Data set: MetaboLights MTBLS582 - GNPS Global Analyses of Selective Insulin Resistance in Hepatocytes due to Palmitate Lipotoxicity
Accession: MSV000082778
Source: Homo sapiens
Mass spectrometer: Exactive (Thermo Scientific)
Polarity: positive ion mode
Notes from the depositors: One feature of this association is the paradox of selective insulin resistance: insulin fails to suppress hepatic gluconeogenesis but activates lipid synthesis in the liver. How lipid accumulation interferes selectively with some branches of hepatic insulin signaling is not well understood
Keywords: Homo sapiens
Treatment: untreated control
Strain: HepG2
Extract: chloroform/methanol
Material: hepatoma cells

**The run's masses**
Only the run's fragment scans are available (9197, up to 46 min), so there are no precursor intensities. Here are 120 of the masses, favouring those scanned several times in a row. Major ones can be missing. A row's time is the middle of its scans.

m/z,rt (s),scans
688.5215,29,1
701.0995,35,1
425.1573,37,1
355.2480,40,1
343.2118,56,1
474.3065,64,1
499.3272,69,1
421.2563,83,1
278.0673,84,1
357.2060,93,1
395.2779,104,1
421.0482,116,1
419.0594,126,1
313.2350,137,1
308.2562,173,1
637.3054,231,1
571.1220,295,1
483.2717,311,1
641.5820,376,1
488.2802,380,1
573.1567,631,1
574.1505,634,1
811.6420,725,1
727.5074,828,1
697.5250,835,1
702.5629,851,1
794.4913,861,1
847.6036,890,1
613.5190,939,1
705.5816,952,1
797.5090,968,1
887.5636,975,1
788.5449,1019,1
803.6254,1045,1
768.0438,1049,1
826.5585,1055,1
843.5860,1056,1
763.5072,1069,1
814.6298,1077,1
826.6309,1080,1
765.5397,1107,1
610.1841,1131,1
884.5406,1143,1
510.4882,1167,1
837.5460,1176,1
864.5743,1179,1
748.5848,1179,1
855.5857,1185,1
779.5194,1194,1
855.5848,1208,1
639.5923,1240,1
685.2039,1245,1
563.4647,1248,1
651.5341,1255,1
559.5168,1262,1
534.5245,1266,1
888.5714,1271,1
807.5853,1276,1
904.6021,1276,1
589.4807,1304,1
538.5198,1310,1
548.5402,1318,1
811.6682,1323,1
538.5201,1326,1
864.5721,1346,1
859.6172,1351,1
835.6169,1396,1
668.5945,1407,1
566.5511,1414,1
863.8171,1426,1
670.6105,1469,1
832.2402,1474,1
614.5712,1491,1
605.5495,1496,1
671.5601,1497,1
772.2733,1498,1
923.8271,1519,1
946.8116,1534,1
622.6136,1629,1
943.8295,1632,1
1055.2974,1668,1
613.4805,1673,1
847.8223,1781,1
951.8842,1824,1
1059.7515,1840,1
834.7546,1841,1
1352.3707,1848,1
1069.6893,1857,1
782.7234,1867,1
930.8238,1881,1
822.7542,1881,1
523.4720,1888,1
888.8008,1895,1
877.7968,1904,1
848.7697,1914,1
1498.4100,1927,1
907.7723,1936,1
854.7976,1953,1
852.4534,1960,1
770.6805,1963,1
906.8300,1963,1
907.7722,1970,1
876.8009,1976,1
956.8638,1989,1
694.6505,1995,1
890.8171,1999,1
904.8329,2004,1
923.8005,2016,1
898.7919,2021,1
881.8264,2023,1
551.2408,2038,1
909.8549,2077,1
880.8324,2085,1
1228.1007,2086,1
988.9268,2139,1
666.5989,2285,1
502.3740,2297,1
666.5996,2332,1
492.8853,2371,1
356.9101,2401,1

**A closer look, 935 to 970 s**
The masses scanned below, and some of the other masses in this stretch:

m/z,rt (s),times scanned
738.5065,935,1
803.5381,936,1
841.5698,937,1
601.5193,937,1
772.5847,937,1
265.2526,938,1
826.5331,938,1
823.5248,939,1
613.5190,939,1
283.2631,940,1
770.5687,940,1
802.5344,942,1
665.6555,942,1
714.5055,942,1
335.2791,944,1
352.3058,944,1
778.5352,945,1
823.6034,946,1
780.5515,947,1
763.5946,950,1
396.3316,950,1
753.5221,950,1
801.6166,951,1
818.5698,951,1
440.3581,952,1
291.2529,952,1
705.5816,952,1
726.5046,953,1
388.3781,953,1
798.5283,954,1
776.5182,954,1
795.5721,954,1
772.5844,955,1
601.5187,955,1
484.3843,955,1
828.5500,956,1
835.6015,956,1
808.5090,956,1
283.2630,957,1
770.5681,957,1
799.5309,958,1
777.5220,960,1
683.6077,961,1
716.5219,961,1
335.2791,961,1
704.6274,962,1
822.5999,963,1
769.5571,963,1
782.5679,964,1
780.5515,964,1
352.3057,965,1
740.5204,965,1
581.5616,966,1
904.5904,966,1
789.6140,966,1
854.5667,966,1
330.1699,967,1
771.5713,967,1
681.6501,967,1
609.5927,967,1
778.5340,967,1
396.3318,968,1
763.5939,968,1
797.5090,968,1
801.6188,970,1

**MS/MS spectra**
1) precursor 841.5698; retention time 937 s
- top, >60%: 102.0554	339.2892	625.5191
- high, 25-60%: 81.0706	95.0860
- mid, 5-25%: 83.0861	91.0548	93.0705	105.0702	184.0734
Ion formula probably C45H82N2O10P+. This ion alone may not settle the call. Confidence 0.81.

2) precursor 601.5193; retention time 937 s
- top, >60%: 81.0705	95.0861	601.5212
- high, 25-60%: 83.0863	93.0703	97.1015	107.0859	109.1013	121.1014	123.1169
Likely formula C39H70O5 ([M+H-H2O]+, ion C39H69O4+). Confidence 0.93.

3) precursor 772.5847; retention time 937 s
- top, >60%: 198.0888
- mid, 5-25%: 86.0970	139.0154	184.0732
Composition C43H83NO8P+; not identified further. Confidence 0.98. Class: Glycerophospholipids.

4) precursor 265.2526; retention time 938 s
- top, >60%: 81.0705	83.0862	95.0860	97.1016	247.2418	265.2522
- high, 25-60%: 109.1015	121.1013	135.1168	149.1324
Neutral losses: H2O to 247.2418. Composition C18H33O+; not identified further. Confidence 1.00.

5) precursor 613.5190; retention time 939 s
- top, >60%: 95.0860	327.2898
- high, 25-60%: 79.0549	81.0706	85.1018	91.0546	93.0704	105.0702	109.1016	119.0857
Ion formula probably C40H69O4+.

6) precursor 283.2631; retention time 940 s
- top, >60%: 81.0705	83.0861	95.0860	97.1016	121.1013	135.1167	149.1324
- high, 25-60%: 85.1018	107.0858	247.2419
Composition C18H35O2+; not identified further. May be an in-source fragment. Confidence 1.00.

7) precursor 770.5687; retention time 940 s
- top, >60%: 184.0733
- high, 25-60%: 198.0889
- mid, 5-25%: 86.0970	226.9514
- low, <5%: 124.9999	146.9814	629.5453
Ion formula probably C43H81NO8P+.

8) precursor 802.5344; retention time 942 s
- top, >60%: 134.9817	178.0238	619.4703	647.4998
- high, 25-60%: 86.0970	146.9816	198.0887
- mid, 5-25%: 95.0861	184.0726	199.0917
Likely formula C44H78NO8P ([M+Na]+, ion C44H78NNaO8P+). This scan alone may not settle the call. Confidence 0.71.

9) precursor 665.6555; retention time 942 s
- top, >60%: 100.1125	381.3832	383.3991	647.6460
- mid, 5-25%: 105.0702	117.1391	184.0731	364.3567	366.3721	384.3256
Neutral losses: H2O to 647.6460. Likely formula C42H84N2O3 ([M+H]+, ion C42H85N2O3+).

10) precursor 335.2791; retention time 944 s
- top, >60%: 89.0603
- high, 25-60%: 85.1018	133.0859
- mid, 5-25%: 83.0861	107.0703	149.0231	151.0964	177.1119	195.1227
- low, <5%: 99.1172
Likely formula C18H38O5 ([M+H]+, ion C18H39O5+). Confidence 0.98.

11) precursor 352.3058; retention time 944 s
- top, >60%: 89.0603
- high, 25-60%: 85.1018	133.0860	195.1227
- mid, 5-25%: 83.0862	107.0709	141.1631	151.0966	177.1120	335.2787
Likely formula C18H38O5 ([M+NH4]+, ion C18H42NO5+). Confidence 0.99.
Chance of each structure for C18H38O5 [M+NH4]+: 2-[2-[2-(2-decoxyethoxy)ethoxy]ethoxy]ethanol, CCCCCCCCCCOCCOCCOCCOCCO: 20%; 2-[2-[2-[2-(8-methylnonoxy)ethoxy]ethoxy]ethoxy]ethanol, CC(C)CCCCCCCOCCOCCOCCOCCO: 5%; something else: 75%

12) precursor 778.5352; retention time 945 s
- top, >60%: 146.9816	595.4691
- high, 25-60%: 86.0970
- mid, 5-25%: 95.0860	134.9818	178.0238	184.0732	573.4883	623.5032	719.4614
Likely formula C42H78NO8P ([M+Na]+, ion C42H78NNaO8P+). Confidence 0.94.

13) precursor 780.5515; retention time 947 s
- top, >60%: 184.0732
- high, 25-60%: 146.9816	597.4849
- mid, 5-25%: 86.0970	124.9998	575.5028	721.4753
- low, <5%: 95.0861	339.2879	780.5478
Composition C42H80NNaO8P+; not identified further. Confidence 0.99.

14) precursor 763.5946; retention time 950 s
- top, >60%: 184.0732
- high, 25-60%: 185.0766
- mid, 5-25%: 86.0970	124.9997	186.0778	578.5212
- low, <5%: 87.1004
Ion formula probably C41H84N2O8P+. Confidence 0.68.

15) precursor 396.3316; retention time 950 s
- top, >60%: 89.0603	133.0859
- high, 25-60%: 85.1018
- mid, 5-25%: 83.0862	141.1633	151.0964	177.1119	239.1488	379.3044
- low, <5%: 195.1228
Likely formula C20H42O6 ([M+NH4]+, ion C20H46NO6+). Confidence 0.97. Class: Organooxygen compounds.
Chance of each structure for C20H42O6 [M+NH4]+: 2-[2-[2-[2-(2-decoxyethoxy)ethoxy]ethoxy]ethoxy]ethanol, CCCCCCCCCCOCCOCCOCCOCCOCCO: 52%; CCCCC(C)CCCCOCCOCCOCCOCCOCCO: 6%; CCCCCCC(C)CCOCCOCCOCCOCCOCCO: 5%; CC(C)CCCCCCCOCCOCCOCCOCCOCCO: 4%; CCCCCC(C)CCCOCCOCCOCCOCCOCCO: 4%; something else: 29%

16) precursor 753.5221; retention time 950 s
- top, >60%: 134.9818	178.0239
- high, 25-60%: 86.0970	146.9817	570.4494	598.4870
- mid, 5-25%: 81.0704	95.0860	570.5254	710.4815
Ion formula probably C40H76NNaO8P+. The selected precursor is its M+1 isotope peak. Confidence 0.52.

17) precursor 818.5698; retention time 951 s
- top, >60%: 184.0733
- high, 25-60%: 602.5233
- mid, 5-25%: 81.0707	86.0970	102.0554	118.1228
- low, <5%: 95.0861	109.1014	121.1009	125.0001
Likely formula C47H80NO8P ([M+H]+, ion C47H81NO8P+). Confidence 0.88. Class: Glycerophospholipids.

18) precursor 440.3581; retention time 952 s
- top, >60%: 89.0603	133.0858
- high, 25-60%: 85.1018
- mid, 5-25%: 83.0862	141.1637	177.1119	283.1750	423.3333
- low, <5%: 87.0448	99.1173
Likely formula C22H46O7 ([M+NH4]+, ion C22H50NO7+). Confidence 0.99.
Chance of each structure for C22H46O7 [M+NH4]+: CCCCCCCCCCOCCOCCOCCOCCOCCOCCO: 45%; CC(C)CCCCCCCOCCOCCOCCOCCOCCOCCO: 6%; something else: 49%

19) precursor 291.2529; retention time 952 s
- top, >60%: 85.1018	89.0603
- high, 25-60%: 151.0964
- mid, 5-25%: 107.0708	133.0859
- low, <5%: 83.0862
Likely formula C16H34O4 ([M+H]+, ion C16H35O4+). Confidence 1.00. Class: Organooxygen compounds.

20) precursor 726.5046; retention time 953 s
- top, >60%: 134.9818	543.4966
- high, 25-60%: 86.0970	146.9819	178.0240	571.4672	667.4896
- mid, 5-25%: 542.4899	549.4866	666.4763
Probably PC 30:1, C38H74NO8P, as [M+Na]+. This ion alone may not settle the call. Confidence 0.83.

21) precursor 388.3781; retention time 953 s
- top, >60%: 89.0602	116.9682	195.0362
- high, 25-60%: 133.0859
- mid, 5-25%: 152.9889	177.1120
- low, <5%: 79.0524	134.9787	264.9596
Low-mass fragments fit 133.0859 C6H13O3+, 89.0602 C4H9O2+. Commonly read as 133.0859 (polyethylene glycol unit), 89.0602 (polyethylene glycol unit), though other structures fit.

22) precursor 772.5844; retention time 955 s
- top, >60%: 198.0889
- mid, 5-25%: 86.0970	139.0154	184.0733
Composition C43H83NO8P+; not identified further. Confidence 0.98.

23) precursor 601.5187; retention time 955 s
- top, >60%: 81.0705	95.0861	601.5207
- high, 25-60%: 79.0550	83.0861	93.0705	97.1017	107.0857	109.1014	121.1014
Likely formula C39H70O5 ([M+H-H2O]+, ion C39H69O4+). Confidence 0.93.

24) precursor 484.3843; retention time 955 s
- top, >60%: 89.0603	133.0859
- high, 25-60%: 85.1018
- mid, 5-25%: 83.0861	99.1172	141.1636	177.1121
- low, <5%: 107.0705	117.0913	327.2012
[M+NH4]+ of C24H50O8; a weak lead is CCCCCCCCCCOCCOCCOCCOCCOCCOCCOCCO or something close to it. Confidence 0.53.

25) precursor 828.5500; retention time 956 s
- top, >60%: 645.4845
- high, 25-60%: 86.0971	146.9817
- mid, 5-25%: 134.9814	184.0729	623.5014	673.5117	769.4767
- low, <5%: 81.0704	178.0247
Likely formula C46H80NO8P ([M+Na]+, ion C46H80NNaO8P+). Confidence 0.94.

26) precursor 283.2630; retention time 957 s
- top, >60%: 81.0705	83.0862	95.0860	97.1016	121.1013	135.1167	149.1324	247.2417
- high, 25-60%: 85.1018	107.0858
Composition C18H35O2+; not identified further. May be an in-source fragment. Confidence 1.00.

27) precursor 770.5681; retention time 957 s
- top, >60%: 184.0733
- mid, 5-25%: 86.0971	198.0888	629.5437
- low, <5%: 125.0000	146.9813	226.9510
Composition C43H81NO8P+; not identified further. Confidence 0.97.

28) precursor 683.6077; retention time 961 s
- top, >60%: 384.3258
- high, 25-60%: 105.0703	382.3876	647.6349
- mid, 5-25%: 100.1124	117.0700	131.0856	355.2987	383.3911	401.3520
Neutral losses: HCl to 647.6349. Low-mass fragments fit 131.0856 C10H11+, 117.0700 C9H9+, 105.0703 C8H9+, 100.1124 C6H14N+.

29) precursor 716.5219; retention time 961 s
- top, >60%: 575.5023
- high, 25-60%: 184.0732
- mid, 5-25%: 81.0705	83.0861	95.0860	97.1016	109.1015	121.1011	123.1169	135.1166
Composition C39H75NO8P+; not identified further. Confidence 1.00.

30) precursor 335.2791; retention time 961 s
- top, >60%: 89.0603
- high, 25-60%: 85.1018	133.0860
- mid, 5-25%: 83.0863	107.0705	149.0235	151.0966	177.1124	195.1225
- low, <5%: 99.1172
Composition C18H39O5+; not identified further. Confidence 1.00.

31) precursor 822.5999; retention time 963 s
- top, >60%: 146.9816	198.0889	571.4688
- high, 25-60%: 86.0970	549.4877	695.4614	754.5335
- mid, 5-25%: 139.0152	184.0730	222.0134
Ion formula probably C47H85NO8P+.

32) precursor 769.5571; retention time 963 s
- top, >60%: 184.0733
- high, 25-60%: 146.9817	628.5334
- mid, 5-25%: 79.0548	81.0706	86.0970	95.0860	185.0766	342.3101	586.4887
Ion formula probably C43H79NO8P+. The selected precursor is its M+1 isotope peak. Confidence 0.71.

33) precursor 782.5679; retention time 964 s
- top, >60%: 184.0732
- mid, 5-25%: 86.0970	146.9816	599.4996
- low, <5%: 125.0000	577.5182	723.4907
Composition C42H82NNaO8P+; not identified further. Confidence 0.95.

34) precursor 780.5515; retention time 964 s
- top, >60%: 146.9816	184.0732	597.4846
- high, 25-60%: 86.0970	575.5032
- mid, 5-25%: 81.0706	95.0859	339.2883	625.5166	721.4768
Likely formula C42H80NO8P ([M+Na]+, ion C42H80NNaO8P+). Confidence 0.96. Class: Glycerophospholipids.

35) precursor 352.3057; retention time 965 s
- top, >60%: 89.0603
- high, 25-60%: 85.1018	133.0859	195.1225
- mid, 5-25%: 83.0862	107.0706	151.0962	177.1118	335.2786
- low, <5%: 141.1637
Likely formula C18H38O5 ([M+NH4]+, ion C18H42NO5+). Confidence 0.99.
Chance of each structure for C18H38O5 [M+NH4]+: 2-[2-[2-(2-decoxyethoxy)ethoxy]ethoxy]ethanol, CCCCCCCCCCOCCOCCOCCOCCO: 20%; 2-[2-[2-[2-(8-methylnonoxy)ethoxy]ethoxy]ethoxy]ethanol, CC(C)CCCCCCCOCCOCCOCCOCCO: 5%; something else: 75%

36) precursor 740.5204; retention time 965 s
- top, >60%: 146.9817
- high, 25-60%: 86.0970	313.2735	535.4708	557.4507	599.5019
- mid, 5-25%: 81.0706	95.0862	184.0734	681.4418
Neutral losses: C2H8NO4P to 599.5019. Ion formula probably C41H75NO8P+.

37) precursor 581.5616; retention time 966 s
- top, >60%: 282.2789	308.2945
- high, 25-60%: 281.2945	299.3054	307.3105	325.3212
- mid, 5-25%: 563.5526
Likely formula C36H72N2O3 ([M+H]+, ion C36H73N2O3+).

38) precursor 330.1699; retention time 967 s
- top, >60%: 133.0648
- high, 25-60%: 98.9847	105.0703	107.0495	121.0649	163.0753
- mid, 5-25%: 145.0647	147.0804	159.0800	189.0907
[M+NH4]+ of C19H20O4; a weak lead is c1cc(OCC2CO2)ccc1Cc1ccc(OCC2CO2)cc1 or something close to it. Confidence 0.57. Class: Benzene and substituted derivatives.
Chance of each structure for C19H20O4 [M+NH4]+: c1cc(OCC2CO2)ccc1Cc1ccc(OCC2CO2)cc1: 15%; c1ccc(OCC2CO2)c(Cc2ccccc2OCC2CO2)c1: 12%; c1ccc(OCC2CO2)c(Cc2ccc(OCC3CO3)cc2)c1: 7%; something else: 66%

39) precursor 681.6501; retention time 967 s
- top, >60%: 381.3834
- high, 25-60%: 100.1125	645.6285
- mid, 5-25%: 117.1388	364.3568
Composition C42H85N2O4+; not identified further.

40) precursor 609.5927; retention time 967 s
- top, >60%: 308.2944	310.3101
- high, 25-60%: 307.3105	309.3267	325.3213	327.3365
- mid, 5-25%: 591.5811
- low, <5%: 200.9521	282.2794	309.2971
Composition C38H77N2O3+; not identified further.

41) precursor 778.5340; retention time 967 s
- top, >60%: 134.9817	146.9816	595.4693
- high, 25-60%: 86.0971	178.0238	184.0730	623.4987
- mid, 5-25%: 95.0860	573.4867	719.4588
Ion formula probably C42H78NNaO8P+. Confidence 0.82. Class: Glycerophospholipids.

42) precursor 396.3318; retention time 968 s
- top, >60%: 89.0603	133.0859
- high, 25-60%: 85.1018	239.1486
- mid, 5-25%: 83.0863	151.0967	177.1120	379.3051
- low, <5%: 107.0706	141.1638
Likely formula C20H42O6 ([M+NH4]+, ion C20H46NO6+). Confidence 0.97.
Chance of each structure for C20H42O6 [M+NH4]+: 2-[2-[2-[2-(2-decoxyethoxy)ethoxy]ethoxy]ethoxy]ethanol, CCCCCCCCCCOCCOCCOCCOCCOCCO: 52%; CCCCC(C)CCCCOCCOCCOCCOCCOCCO: 6%; CCCCCCC(C)CCOCCOCCOCCOCCOCCO: 5%; CC(C)CCCCCCCOCCOCCOCCOCCOCCO: 4%; CCCCCC(C)CCCOCCOCCOCCOCCOCCO: 4%; something else: 29%

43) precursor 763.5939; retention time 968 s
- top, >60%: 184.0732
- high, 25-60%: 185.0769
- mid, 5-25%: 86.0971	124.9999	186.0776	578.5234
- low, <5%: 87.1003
Ion formula probably C41H84N2O8P+. Confidence 0.68.

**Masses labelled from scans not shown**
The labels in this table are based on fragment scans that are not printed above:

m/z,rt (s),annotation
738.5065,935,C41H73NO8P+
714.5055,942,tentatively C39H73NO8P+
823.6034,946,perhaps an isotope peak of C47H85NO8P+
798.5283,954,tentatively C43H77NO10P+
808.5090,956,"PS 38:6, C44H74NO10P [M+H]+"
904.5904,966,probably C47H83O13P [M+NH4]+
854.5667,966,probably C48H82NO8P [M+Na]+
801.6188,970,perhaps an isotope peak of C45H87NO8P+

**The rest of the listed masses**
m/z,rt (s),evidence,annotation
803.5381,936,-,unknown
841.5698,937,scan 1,tentatively C45H82N2O10P+
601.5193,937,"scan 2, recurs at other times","probably C39H70O5 [M+H-H2O]+ (perhaps background, or a peak's tail)"
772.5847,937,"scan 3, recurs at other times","C43H83NO8P+ (perhaps background, or a peak's tail)"
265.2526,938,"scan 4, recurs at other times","C18H33O+ (perhaps background, or a peak's tail)"
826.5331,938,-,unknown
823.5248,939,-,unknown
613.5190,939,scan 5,tentatively C40H69O4+
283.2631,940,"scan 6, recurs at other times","C18H35O2+ (perhaps background, or a peak's tail)"
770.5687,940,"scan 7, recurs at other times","tentatively C43H81NO8P+ (perhaps background, or a peak's tail)"
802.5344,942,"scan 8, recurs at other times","probably C44H78NO8P [M+Na]+ (perhaps background, or a peak's tail)"
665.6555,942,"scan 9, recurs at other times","probably C42H84N2O3 [M+H]+ (perhaps background, or a peak's tail)"
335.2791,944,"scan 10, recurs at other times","probably C18H38O5 [M+H]+ (perhaps background, or a peak's tail)"
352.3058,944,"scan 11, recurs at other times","probably C18H38O5 [M+NH4]+ (perhaps background, or a peak's tail)"
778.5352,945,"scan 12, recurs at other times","probably C42H78NO8P [M+Na]+ (perhaps background, or a peak's tail)"
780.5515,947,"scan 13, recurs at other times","C42H80NNaO8P+ (perhaps background, or a peak's tail)"
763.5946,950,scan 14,tentatively C41H84N2O8P+
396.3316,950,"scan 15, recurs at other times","probably C20H42O6 [M+NH4]+ (perhaps background, or a peak's tail)"
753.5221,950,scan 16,perhaps an isotope peak of C40H76NNaO8P+
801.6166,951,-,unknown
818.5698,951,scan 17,probably C47H80NO8P [M+H]+
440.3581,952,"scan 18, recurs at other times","probably C22H46O7 [M+NH4]+ (perhaps background, or a peak's tail)"
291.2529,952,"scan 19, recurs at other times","probably C16H34O4 [M+H]+ (perhaps background, or a peak's tail)"
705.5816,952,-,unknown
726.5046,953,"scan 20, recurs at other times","likely PC 30:1, C38H74NO8P [M+Na]+ (perhaps background, or a peak's tail)"
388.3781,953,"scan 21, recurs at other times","unknown (perhaps background, or a peak's tail)"
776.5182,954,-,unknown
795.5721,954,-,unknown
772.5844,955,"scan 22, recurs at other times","C43H83NO8P+ (perhaps background, or a peak's tail)"
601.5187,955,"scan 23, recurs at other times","probably C39H70O5 [M+H-H2O]+ (perhaps background, or a peak's tail)"
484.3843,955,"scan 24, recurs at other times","tentatively CCCCCCCCCCOCCOCCOCCOCCOCCOCCOCCO or an isomer, C24H50O8 [M+NH4]+, usually a lab contaminant (perhaps background, or a peak's tail)"
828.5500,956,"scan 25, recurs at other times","probably C46H80NO8P [M+Na]+ (perhaps background, or a peak's tail)"
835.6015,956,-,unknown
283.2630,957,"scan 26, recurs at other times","C18H35O2+ (perhaps background, or a peak's tail)"
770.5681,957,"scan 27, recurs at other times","C43H81NO8P+ (perhaps background, or a peak's tail)"
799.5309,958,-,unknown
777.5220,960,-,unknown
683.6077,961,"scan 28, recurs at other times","unknown (perhaps background, or a peak's tail)"
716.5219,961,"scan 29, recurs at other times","C39H75NO8P+ (perhaps background, or a peak's tail)"
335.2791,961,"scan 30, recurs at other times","C18H39O5+ (perhaps background, or a peak's tail)"
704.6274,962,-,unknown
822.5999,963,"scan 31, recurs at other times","tentatively C47H85NO8P+ (perhaps background, or a peak's tail)"
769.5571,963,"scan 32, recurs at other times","perhaps an isotope peak of C43H79NO8P+ (perhaps background, or a peak's tail)"
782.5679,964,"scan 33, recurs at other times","C42H82NNaO8P+ (perhaps background, or a peak's tail)"
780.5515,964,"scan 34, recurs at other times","probably C42H80NO8P [M+Na]+ (perhaps background, or a peak's tail)"
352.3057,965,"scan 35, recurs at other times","probably C18H38O5 [M+NH4]+ (perhaps background, or a peak's tail)"
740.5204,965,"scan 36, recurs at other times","tentatively C41H75NO8P+ (perhaps background, or a peak's tail)"
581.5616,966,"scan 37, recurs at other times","probably C36H72N2O3 [M+H]+ (perhaps background, or a peak's tail)"
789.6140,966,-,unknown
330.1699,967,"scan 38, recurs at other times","tentatively c1cc(OCC2CO2)ccc1Cc1ccc(OCC2CO2)cc1 or an isomer, C19H20O4 [M+NH4]+, usually a lab contaminant (perhaps background, or a peak's tail)"
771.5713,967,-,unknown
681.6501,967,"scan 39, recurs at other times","probably C42H85N2O4+ (perhaps background, or a peak's tail)"
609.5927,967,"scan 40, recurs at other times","probably C38H77N2O3+ (perhaps background, or a peak's tail)"
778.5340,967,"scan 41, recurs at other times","tentatively C42H78NNaO8P+ (perhaps background, or a peak's tail)"
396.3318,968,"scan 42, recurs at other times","probably C20H42O6 [M+NH4]+ (perhaps background, or a peak's tail)"
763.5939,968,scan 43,tentatively C41H84N2O8P+
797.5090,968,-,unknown